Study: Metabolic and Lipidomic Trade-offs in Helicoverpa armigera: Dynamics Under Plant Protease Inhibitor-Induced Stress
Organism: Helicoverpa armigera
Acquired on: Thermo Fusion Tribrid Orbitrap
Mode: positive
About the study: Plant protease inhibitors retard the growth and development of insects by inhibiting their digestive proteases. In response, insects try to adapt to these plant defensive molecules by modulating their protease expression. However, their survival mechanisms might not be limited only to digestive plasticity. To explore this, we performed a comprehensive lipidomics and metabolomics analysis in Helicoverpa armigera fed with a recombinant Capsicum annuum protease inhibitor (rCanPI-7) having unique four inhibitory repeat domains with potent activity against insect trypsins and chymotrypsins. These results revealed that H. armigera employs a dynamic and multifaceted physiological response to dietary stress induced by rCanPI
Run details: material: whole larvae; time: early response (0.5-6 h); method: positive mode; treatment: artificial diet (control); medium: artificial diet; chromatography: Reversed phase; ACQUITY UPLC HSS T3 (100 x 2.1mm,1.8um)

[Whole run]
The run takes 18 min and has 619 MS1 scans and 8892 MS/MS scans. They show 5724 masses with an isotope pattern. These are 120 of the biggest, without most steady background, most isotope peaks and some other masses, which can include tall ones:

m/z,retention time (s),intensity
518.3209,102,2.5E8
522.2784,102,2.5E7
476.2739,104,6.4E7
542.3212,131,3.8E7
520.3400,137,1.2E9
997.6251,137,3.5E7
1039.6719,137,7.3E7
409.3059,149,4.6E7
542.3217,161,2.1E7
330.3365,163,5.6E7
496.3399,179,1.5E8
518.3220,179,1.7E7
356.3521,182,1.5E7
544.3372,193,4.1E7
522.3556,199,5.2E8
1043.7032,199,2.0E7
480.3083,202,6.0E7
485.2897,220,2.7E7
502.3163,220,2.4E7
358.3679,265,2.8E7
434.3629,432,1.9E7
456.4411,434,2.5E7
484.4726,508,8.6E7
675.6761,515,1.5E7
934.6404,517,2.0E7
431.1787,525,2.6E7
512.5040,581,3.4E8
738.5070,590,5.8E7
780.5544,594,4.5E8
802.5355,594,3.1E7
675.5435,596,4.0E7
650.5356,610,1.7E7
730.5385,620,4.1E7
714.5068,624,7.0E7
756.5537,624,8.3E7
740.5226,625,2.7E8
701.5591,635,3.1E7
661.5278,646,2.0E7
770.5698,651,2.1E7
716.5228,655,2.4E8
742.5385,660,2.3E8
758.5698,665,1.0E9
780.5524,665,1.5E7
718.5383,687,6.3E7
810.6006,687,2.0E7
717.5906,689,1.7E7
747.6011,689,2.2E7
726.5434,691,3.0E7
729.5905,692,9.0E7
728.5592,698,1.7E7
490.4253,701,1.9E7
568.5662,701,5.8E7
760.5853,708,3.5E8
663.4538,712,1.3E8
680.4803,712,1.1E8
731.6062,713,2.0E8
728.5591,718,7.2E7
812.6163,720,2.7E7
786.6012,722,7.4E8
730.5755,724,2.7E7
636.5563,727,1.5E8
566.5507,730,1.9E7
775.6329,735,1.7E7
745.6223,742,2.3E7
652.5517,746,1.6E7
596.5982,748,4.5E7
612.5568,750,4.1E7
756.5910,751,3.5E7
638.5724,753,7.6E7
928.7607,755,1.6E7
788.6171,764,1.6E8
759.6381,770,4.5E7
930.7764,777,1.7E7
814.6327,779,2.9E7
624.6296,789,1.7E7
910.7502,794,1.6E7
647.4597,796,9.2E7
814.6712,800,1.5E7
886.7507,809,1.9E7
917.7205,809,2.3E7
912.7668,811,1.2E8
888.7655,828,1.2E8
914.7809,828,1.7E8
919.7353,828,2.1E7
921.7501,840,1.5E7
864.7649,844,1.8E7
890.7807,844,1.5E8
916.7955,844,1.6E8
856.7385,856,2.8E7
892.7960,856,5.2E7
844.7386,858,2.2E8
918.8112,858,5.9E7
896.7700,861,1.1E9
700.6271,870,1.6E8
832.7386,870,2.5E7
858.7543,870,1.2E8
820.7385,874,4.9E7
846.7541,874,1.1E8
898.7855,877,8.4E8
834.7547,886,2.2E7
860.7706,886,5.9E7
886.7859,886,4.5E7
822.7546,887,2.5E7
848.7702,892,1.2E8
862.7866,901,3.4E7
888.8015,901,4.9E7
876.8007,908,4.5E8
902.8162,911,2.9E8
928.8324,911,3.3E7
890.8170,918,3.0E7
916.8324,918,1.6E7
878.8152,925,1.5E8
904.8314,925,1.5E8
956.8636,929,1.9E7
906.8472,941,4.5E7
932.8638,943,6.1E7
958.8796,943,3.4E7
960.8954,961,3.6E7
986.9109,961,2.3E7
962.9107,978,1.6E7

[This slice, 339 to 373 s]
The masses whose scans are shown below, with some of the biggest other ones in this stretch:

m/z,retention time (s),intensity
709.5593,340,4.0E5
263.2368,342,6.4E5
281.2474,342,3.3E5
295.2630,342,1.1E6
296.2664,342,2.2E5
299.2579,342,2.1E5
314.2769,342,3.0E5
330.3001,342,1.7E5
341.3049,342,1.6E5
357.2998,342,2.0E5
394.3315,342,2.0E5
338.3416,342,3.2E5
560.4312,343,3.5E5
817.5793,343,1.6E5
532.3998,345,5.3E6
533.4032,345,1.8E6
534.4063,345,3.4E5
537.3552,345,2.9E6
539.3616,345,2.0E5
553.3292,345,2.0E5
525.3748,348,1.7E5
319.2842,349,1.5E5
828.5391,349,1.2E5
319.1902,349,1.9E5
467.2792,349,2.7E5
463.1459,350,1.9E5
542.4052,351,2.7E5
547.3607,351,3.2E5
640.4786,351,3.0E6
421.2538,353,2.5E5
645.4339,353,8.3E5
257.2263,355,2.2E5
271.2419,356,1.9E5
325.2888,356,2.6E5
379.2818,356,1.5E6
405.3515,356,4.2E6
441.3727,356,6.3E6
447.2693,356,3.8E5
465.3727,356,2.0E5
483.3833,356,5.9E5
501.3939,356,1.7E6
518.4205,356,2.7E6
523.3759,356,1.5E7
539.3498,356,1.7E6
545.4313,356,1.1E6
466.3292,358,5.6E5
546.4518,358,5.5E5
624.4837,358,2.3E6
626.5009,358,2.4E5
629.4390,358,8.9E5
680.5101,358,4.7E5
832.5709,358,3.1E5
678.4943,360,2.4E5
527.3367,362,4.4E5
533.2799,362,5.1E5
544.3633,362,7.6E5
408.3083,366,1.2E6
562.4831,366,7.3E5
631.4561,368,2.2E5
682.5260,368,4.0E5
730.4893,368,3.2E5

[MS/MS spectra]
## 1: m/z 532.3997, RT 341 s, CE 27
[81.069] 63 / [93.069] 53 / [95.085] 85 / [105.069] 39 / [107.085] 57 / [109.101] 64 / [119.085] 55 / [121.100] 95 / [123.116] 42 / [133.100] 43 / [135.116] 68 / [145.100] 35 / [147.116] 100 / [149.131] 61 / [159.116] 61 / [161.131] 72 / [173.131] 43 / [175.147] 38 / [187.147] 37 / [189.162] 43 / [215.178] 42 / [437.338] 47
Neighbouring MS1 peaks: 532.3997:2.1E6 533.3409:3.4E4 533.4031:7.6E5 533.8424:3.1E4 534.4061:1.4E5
Likely formula C32H50O5 ([M+NH4]+, ion C32H54NO5+).
Peak formulas, by exact mass: 437.338 = C30H45O2+; 215.178 = C16H23+; 189.162 = C14H21+; 187.147 = C14H19+; 175.147 = C13H19+; 173.131 = C13H17+; 161.131 = C12H17+; 159.116 = C12H15+; 149.131 = C11H17+; 147.116 = C11H15+; 145.100 = C11H13+; 135.116 = C10H15+; 133.100 = C10H13+; 123.116 = C9H15+; 121.100 = C9H13+; 119.085 = C9H11+; 109.101 = C8H13+; 107.085 = C8H11+; 105.069 = C8H9+; 95.085 = C7H11+; 93.069 = C7H9+; 81.069 = C6H9+

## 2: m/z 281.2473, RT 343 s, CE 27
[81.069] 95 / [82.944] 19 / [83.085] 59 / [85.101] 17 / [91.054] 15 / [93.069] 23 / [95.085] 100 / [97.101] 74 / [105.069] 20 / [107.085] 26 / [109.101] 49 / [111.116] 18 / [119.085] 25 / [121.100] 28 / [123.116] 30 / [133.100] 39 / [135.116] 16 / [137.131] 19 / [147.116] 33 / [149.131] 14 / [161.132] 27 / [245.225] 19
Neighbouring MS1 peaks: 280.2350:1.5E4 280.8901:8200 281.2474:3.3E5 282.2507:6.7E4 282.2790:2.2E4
Ion formula C18H33O2+; adduct and structure open. Class: Fatty Acyls.
Peak formulas, by exact mass: 245.225 = C18H29+ (2 H2O lost); 149.131 = C11H17+; 147.116 = C11H15+; 137.131 = C10H17+; 135.116 = C10H15+; 133.100 = C10H13+; 123.116 = C9H15+; 121.100 = C9H13+; 119.085 = C9H11+; 111.116 = C8H15+; 109.101 = C8H13+; 107.085 = C8H11+; 105.069 = C8H9+; 97.101 = C7H13+; 95.085 = C7H11+; 93.069 = C7H9+; 91.054 = C7H7+; 85.101 = C6H13+; 83.085 = C6H11+; 81.069 = C6H9+

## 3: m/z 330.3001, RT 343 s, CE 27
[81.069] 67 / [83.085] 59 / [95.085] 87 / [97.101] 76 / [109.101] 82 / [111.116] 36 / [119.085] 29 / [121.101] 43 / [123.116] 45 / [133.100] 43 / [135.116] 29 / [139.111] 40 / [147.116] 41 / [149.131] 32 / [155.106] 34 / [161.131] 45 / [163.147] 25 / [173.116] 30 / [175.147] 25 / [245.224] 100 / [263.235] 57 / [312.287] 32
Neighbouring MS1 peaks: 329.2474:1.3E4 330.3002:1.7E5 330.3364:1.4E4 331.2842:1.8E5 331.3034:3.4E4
Ion formula C19H40NO3+; adduct and structure open.
Peak formulas, by exact mass: 312.287 = C19H38NO2+ (H2O lost); 263.235 = C18H31O+; 245.224 = C18H29+; 175.147 = C13H19+; 173.116 = C9H17O3+; 163.147 = C12H19+; 161.131 = C12H17+; 155.106 = C9H15O2+; 149.131 = C11H17+; 147.116 = C11H15+; 139.111 = C9H15O+; 135.116 = C10H15+; 133.100 = C10H13+; 123.116 = C9H15+; 121.101 = C9H13+; 119.085 = C9H11+; 111.116 = C8H15+; 109.101 = C8H13+; 97.101 = C7H13+; 95.085 = C7H11+; 83.085 = C6H11+; 81.069 = C6H9+

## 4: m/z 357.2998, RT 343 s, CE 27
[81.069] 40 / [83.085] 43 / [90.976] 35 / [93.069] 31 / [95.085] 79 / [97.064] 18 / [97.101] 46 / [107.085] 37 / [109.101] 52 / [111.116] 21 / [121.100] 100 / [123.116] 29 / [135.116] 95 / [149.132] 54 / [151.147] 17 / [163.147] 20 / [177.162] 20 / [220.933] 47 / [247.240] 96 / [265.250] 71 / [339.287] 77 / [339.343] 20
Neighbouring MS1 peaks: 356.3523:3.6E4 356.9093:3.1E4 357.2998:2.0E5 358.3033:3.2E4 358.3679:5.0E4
C21H40O4, seen as [M+H]+: MG 18:1. Belongs to monoacylglycerol.
Peak formulas, by exact mass: 339.287 = C21H39O3+ (H2O lost); 265.250 = C18H33O+ (C3H8O3 lost); 247.240 = C18H31+; 177.162 = C13H21+; 163.147 = C12H19+; 151.147 = C11H19+; 149.132 = C11H17+; 135.116 = C10H15+; 123.116 = C9H15+; 121.100 = C9H13+; 111.116 = C8H15+; 109.101 = C8H13+; 107.085 = C8H11+; 97.101 = C7H13+; 97.064 = C6H9O+; 95.085 = C7H11+; 93.069 = C7H9+; 83.085 = C6H11+; 81.069 = C6H9+

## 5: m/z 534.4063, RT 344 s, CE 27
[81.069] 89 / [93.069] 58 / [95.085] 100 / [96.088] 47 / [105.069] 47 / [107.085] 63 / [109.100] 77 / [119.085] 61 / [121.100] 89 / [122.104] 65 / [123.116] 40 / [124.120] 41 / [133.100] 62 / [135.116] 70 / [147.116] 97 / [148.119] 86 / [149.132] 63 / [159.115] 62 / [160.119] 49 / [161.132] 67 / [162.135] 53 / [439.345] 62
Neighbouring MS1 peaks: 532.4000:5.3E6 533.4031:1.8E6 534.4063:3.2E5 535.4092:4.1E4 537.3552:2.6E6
Best ion formula, uncertain: C32H54NO5+. What was isolated is the M+2 isotope of that ion.

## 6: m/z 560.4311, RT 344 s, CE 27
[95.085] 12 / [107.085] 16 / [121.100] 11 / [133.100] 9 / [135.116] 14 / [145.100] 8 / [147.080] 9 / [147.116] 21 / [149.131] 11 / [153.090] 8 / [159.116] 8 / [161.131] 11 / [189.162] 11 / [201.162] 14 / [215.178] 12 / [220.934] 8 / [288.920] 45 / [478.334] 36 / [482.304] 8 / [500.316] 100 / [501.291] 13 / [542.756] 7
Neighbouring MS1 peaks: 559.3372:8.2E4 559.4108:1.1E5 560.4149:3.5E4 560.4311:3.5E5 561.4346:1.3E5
Fragments with one fitting formula: 161.131 C12H17+, 159.116 C12H15+, 149.131 C11H17+, 147.116 C11H15+, 145.100 C11H13+, 135.116 C10H15+, 133.100 C10H13+, 121.100 C9H13+, 107.085 C8H11+, 95.085 C7H11+. No confident formula. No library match.

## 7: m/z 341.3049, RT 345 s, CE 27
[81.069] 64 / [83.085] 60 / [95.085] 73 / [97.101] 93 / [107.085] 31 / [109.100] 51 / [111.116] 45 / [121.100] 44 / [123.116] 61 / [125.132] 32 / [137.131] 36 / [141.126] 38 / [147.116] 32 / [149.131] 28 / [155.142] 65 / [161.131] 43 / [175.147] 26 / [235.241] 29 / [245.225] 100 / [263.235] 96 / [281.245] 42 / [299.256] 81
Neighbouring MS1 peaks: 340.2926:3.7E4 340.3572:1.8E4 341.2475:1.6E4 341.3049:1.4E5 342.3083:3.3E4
Ion formula C21H41O3+; adduct and structure open.
Peak formulas, by exact mass: 299.256 = C18H35O3+ (C3H6 lost); 281.245 = C18H33O2+ (C3H8O lost); 263.235 = C18H31O+; 245.225 = C18H29+; 235.241 = C17H31+; 175.147 = C13H19+; 161.131 = C12H17+; 155.142 = C10H19O+; 149.131 = C11H17+; 147.116 = C11H15+; 141.126 = C9H17O+; 137.131 = C10H17+; 125.132 = C9H17+; 123.116 = C9H15+; 121.100 = C9H13+; 111.116 = C8H15+; 109.100 = C8H13+; 107.085 = C8H11+; 97.101 = C7H13+; 95.085 = C7H11+; 83.085 = C6H11+; 81.069 = C6H9+

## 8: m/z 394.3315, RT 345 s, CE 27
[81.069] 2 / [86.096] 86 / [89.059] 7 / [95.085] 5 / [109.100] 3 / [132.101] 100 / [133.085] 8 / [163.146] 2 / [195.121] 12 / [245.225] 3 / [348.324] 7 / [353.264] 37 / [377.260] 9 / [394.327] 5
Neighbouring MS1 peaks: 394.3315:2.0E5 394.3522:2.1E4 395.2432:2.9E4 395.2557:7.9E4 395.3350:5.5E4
A weak lead: FA 18:2 amide of leucine, C24H43NO3, [M+H]+.
Peak formulas, by exact mass: 394.327 = precursor; 348.324 = C23H42NO+ (CH2O2 lost); 132.101 = C6H14NO2+; 95.085 = C7H11+; 86.096 = C5H12N+

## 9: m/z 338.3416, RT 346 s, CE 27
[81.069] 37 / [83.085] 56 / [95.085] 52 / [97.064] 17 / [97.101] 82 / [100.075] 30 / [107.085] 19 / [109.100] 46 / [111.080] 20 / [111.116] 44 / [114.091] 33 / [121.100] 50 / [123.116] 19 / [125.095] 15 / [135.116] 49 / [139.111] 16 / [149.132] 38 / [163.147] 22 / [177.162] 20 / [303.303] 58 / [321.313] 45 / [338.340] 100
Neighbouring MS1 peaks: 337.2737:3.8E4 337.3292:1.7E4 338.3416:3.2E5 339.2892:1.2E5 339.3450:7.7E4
Likely formula C22H43NO ([M+H]+, ion C22H44NO+). Class: Fatty Acyls.
Peak formulas, by exact mass: 338.340 = precursor; 321.313 = C22H41O+ (NH3 lost); 303.303 = C22H39+ (H2O + NH3 lost); 177.162 = C13H21+; 163.147 = C12H19+; 149.132 = C11H17+; 139.111 = C9H15O+; 135.116 = C10H15+; 125.095 = C8H13O+; 123.116 = C9H15+; 121.100 = C9H13+; 114.091 = C6H12NO+; 111.116 = C8H15+; 111.080 = C7H11O+; 109.100 = C8H13+; 107.085 = C8H11+; 100.075 = C5H10NO+; 97.101 = C7H13+; 97.064 = C6H9O+; 95.085 = C7H11+; 83.085 = C6H11+; 81.069 = C6H9+

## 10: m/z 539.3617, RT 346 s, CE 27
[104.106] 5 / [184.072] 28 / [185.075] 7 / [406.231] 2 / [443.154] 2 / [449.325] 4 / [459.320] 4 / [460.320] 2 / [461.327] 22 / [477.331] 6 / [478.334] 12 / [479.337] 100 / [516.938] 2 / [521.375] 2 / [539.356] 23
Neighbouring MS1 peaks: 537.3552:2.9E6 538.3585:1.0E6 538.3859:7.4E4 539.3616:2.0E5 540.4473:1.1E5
Neutral losses: C2H4O2 to 479.337. Fragments with one fitting formula: 104.106 C5H14NO+. No confident formula. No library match.

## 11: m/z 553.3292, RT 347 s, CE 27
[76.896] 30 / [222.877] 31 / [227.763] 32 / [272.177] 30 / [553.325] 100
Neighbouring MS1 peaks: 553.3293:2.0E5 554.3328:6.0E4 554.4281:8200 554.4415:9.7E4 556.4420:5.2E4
Comes out with scan 1, and the two masses fit one molecule, C32H50O5, as [M+NH4]+ there and [M+K]+ here. The ion is then C32H50KO5+.

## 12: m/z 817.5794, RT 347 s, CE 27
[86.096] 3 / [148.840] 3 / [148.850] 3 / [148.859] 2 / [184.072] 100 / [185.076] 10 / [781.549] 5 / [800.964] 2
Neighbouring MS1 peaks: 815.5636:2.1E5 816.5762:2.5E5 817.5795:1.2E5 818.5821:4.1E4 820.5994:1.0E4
A weak lead: PC 36:3;O2, C44H82NO10P, [M+H]+. What was isolated is the M+1 isotope of that ion.

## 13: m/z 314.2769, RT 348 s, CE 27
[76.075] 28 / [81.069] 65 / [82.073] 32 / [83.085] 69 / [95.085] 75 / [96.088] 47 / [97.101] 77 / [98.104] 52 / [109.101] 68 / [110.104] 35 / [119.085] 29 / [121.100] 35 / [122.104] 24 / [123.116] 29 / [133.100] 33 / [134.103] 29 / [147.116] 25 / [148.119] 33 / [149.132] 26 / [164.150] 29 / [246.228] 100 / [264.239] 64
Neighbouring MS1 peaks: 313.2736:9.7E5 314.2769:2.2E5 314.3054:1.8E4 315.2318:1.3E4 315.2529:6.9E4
Ion formula C19H37O3+; adduct and structure open. What was isolated is the M+1 isotope of that ion.

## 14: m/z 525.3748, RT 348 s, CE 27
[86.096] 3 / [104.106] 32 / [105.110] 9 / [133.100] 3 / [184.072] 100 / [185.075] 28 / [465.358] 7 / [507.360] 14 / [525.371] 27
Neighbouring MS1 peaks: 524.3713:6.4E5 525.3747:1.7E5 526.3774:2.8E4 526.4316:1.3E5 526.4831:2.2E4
Ion formula C26H55NO7P+; adduct and structure open. Class: Glycerophospholipids. What was isolated is the M+1 isotope of that ion.

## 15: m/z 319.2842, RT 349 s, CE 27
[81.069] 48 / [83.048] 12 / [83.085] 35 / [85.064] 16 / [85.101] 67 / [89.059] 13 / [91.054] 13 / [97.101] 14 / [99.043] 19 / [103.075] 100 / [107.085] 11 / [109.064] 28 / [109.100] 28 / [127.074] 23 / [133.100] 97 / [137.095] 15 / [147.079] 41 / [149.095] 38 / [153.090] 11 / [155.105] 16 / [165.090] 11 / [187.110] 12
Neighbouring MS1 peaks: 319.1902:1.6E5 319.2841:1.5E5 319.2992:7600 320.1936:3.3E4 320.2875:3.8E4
Best ion formula, uncertain: C18H39O4+. The spectrum may be mixed.
Peak formulas, by exact mass: 155.105 = C9H15O2+; 137.095 = C9H13O+; 133.100 = C10H13+; 127.074 = C7H11O2+; 109.100 = C8H13+; 109.064 = C7H9O+; 107.085 = C8H11+; 103.075 = C5H11O2+; 99.043 = C5H7O2+; 97.101 = C7H13+; 91.054 = C7H7+; 85.101 = C6H13+; 85.064 = C5H9O+; 83.085 = C6H11+; 83.048 = C5H7O+; 81.069 = C6H9+

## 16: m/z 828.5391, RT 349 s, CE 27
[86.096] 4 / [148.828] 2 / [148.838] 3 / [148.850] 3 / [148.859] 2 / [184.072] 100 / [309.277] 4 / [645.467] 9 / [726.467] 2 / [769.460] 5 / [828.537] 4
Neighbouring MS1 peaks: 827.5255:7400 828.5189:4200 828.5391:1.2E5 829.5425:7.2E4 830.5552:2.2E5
Likely formula C44H78NO11P ([M+H]+, ion C44H79NO11P+).
Peak formulas, by exact mass: 828.537 = precursor; 769.460 = C41H70O11P+ (C3H9N lost); 309.277 = C20H37O2+; 184.072 = C5H15NO4P+
Structure candidates for C44H78NO11P [M+H]+, most likely first: CCCCCC=CCC1C(=CC2OC2CCCC(=O)OC(COC(=O)CCCCCCCCCCCCCCC)COP(=O)([O-])OCC[N+](C)(C)C)C(=O)CC1O: 0.46; CCCCCCCCCCCCCCCC(=O)OCC(COP(=O)([O-])OCC[N+](C)(C)C)OC(=O)CCCC=CCC1OC1C=C1C(=O)CC(O)C1CCCCC: 0.07; other: 0.47

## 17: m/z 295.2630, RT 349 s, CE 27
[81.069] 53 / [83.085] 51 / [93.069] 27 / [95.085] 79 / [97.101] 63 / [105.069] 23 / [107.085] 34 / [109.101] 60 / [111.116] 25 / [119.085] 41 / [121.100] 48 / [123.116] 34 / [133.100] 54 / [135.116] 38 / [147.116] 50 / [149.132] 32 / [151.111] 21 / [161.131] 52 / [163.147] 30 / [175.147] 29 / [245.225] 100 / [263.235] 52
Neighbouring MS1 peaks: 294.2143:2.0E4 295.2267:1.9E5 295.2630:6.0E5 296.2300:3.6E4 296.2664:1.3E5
Likely formula C19H34O2 ([M+H]+, ion C19H35O2+). Class: Fatty Acyls.
Peak formulas, by exact mass: 263.235 = C18H31O+ (CH4O lost); 245.225 = C18H29+; 163.147 = C12H19+; 161.131 = C12H17+; 151.111 = C10H15O+; 149.132 = C11H17+; 147.116 = C11H15+; 135.116 = C10H15+; 133.100 = C10H13+; 123.116 = C9H15+; 121.100 = C9H13+; 119.085 = C9H11+; 111.116 = C8H15+; 109.101 = C8H13+; 107.085 = C8H11+; 105.069 = C8H9+; 97.101 = C7H13+; 95.085 = C7H11+; 93.069 = C7H9+; 83.085 = C6H11+; 81.069 = C6H9+

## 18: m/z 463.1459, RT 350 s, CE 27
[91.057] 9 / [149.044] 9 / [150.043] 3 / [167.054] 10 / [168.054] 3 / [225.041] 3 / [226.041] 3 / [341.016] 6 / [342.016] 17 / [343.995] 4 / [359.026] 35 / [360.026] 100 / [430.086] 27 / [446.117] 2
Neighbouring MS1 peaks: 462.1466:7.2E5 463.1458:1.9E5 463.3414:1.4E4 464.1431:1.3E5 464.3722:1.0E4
Likely siloxane background ion. This scan alone may not settle the call.

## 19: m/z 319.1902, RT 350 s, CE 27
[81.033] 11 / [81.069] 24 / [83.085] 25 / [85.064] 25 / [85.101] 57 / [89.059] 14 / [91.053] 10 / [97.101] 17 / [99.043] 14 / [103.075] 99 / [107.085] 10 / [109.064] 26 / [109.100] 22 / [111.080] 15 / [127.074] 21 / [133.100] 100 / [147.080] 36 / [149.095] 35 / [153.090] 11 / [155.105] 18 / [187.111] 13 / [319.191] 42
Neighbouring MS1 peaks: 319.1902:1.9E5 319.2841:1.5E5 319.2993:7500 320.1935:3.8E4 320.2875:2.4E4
Best ion formula, uncertain: C19H27O4+.
Peak formulas, by exact mass: 319.191 = precursor; 187.111 = C13H15O+; 155.105 = C9H15O2+; 153.090 = C9H13O2+; 149.095 = C10H13O+; 147.080 = C10H11O+; 133.100 = C10H13+; 127.074 = C7H11O2+; 111.080 = C7H11O+; 109.100 = C8H13+; 109.064 = C7H9O+; 107.085 = C8H11+; 103.075 = C5H11O2+; 99.043 = C5H7O2+; 97.101 = C7H13+; 91.053 = C7H7+; 85.101 = C6H13+; 85.064 = C5H9O+; 83.085 = C6H11+; 81.069 = C6H9+; 81.033 = C5H5O+

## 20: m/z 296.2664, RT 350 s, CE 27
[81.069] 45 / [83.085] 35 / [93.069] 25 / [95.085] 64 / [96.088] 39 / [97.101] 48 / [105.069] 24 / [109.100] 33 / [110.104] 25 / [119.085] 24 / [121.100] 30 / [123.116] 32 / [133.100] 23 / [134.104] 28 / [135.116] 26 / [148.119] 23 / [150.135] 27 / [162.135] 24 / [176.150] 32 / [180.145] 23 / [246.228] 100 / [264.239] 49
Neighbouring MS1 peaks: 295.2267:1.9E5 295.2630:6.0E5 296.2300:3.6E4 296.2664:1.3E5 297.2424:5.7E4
Ion formula C19H35O2+; adduct and structure open. What was isolated is the M+1 isotope of that ion.

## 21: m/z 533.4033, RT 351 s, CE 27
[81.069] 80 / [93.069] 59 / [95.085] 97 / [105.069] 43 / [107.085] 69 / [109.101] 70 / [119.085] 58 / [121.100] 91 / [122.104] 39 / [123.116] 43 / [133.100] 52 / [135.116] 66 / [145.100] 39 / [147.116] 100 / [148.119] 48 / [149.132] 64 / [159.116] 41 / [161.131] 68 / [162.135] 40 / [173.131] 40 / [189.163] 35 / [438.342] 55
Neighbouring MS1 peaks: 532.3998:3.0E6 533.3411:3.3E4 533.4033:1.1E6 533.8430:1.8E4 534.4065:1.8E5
Likely formula C32H50O5 ([M+NH4]+, ion C32H54NO5+). What was isolated is the M+1 isotope of that ion.

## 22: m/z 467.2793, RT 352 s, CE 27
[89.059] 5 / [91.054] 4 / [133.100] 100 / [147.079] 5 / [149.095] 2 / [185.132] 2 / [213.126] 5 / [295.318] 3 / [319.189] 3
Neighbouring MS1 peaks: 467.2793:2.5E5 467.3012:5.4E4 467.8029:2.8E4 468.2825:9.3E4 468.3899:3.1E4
Best ion formula, uncertain: C29H39O5+.
Peak formulas, by exact mass: 213.126 = C15H17O+; 147.079 = C10H11O+; 133.100 = C10H13+; 91.054 = C7H7+
Structure candidates for C29H40O6 [M+H-H2O]+, most likely first: CCCc1ccc(C2OC(C(O)CO)C3OC(c4ccc(CCC)cc4)OC(CCC)C3O2)cc1: 0.23; other: 0.77

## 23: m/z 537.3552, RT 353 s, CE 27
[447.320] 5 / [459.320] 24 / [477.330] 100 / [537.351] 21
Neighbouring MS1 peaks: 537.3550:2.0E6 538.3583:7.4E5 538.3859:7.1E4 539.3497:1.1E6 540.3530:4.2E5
This mass peaks at the same time as that of scan 1, and together they fit one molecule, C32H50O5, as [M+NH4]+ there and [M+Na]+ here. That would make the ion C32H50NaO5+.
Peak formulas, by exact mass: 537.351 = precursor; 477.330 = C30H46NaO3+ (C2H4O2 lost); 459.320 = C30H44NaO2+ (C2H6O3 lost); 447.320 = C29H44NaO2+ (C3H6O3 lost)
Structure candidates for C32H50O5 [M+Na]+, most likely first: Alisol B 23-acetate, CC(=O)OC(CC(C)C1=C2CC(O)C3C4(C)CCC(=O)C(C)(C)C4CCC3(C)C2(C)CC1)C1OC1(C)C: 0.37; Integracide B, C=C(CCC(C)C1CC=C2C3=C(C(O)C(OC(C)=O)C21C)C1(C)CC(O)C(O)C(C)(C)C1CC3)C(C)C: 0.09; other: 0.54

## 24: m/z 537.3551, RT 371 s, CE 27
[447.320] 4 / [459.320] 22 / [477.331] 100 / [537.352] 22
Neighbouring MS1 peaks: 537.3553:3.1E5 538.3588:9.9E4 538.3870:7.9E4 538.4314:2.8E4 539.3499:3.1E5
This mass peaks at the same time as that of scan 1, and the two masses fit one molecule, C32H50O5, as [M+NH4]+ there and [M+Na]+ here. The ion is then C32H50NaO5+.
Peak formulas, by exact mass: 537.352 = precursor; 477.331 = C30H46NaO3+ (C2H4O2 lost); 459.320 = C30H44NaO2+ (C2H6O3 lost); 447.320 = C29H44NaO2+ (C3H6O3 lost)
Structure candidates for C32H50O5 [M+Na]+, most likely first: Alisol B 23-acetate, CC(=O)OC(CC(C)C1=C2CC(O)C3C4(C)CCC(=O)C(C)(C)C4CCC3(C)C2(C)CC1)C1OC1(C)C: 0.37; Integracide B, C=C(CCC(C)C1CC=C2C3=C(C(O)C(OC(C)=O)C21C)C1(C)CC(O)C(O)C(C)(C)C1CC3)C(C)C: 0.09; other: 0.54

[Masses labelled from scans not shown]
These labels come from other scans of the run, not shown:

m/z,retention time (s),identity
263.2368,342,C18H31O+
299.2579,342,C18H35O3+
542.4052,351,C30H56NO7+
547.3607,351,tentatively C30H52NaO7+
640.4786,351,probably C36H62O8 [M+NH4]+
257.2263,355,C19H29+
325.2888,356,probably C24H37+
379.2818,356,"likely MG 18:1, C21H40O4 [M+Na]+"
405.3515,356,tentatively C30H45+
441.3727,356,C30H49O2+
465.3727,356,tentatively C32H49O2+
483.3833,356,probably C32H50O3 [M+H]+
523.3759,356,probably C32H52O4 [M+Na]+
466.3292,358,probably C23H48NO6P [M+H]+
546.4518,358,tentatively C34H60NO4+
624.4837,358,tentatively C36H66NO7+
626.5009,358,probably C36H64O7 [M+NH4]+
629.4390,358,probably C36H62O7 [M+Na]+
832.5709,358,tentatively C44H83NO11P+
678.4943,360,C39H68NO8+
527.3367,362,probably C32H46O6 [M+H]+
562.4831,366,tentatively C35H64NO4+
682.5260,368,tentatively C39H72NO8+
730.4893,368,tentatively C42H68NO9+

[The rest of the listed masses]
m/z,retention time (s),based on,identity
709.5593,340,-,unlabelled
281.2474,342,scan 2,C18H33O2+
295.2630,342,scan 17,probably C19H34O2 [M+H]+
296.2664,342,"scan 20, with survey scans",probably an isotope peak of 295.2630
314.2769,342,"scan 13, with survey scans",probably an isotope peak of 313.2736
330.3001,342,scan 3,C19H40NO3+
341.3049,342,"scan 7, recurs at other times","C21H41O3+ (perhaps background, or a peak's tail)"
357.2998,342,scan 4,"putatively MG 18:1, C21H40O4 [M+H]+"
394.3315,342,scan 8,"tentatively FA 18:2 amide of leucine, C24H43NO3 [M+H]+"
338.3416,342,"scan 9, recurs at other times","probably C22H43NO [M+H]+ (perhaps background, or a peak's tail)"
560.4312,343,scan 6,unlabelled
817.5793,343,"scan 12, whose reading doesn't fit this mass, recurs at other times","unlabelled (perhaps background, or a peak's tail)"
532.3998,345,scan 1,probably C32H50O5 [M+NH4]+
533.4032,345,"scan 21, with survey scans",probably an isotope peak of 532.3998
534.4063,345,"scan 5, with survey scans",probably an isotope peak of 532.3998
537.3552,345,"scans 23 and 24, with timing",probably [M+Na]+ of the molecule that gives 532.3998 (C32H50O5)
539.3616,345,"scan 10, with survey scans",probably an isotope peak of 537.3552
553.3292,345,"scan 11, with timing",probably [M+K]+ of the molecule that gives 532.3998 (C32H50O5)
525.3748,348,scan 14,perhaps an isotope peak of C26H55NO7P+
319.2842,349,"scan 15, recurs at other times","tentatively C18H39O4+ (the spectrum may be mixed) (perhaps background, or a peak's tail)"
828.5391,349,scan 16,probably C44H78NO11P [M+H]+
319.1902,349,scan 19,tentatively C19H27O4+
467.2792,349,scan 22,tentatively C29H39O5+
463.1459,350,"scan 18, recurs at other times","probably a siloxane background ion (perhaps background, or a peak's tail)"
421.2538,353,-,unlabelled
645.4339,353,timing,probably [M+Na]+ of the molecule that gives 640.4786 (C36H62O8)
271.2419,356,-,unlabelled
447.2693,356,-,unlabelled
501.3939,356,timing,probably [M+H]+ of the molecule that gives 523.3759 (C32H52O4)
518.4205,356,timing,probably [M+NH4]+ of the molecule that gives 523.3759 (C32H52O4)
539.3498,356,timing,probably [M+K]+ of the molecule that gives 523.3759 (C32H52O4)
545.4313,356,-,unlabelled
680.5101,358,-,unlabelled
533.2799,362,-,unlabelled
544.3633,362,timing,probably [M+NH4]+ of the molecule that gives 527.3367 (C32H46O6)
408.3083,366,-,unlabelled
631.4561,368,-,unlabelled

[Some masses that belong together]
- At 345 s, 3 masses probably come from one molecule, C32H50O5: 532.3998 [M+NH4]+, 537.3552 [M+Na]+ and 553.3292 [M+K]+.
- At 351 s, 2 masses probably come from one molecule, C36H62O8: 640.4786 [M+NH4]+ and 645.4339 [M+Na]+.
- At 356 s, 4 masses probably come from one molecule, C32H52O4: 523.3759 [M+Na]+, 501.3939 [M+H]+, 518.4205 [M+NH4]+ and 539.3498 [M+K]+.
- At 362 s, 2 masses probably come from one molecule, C32H46O6: 527.3367 [M+H]+ and 544.3633 [M+NH4]+.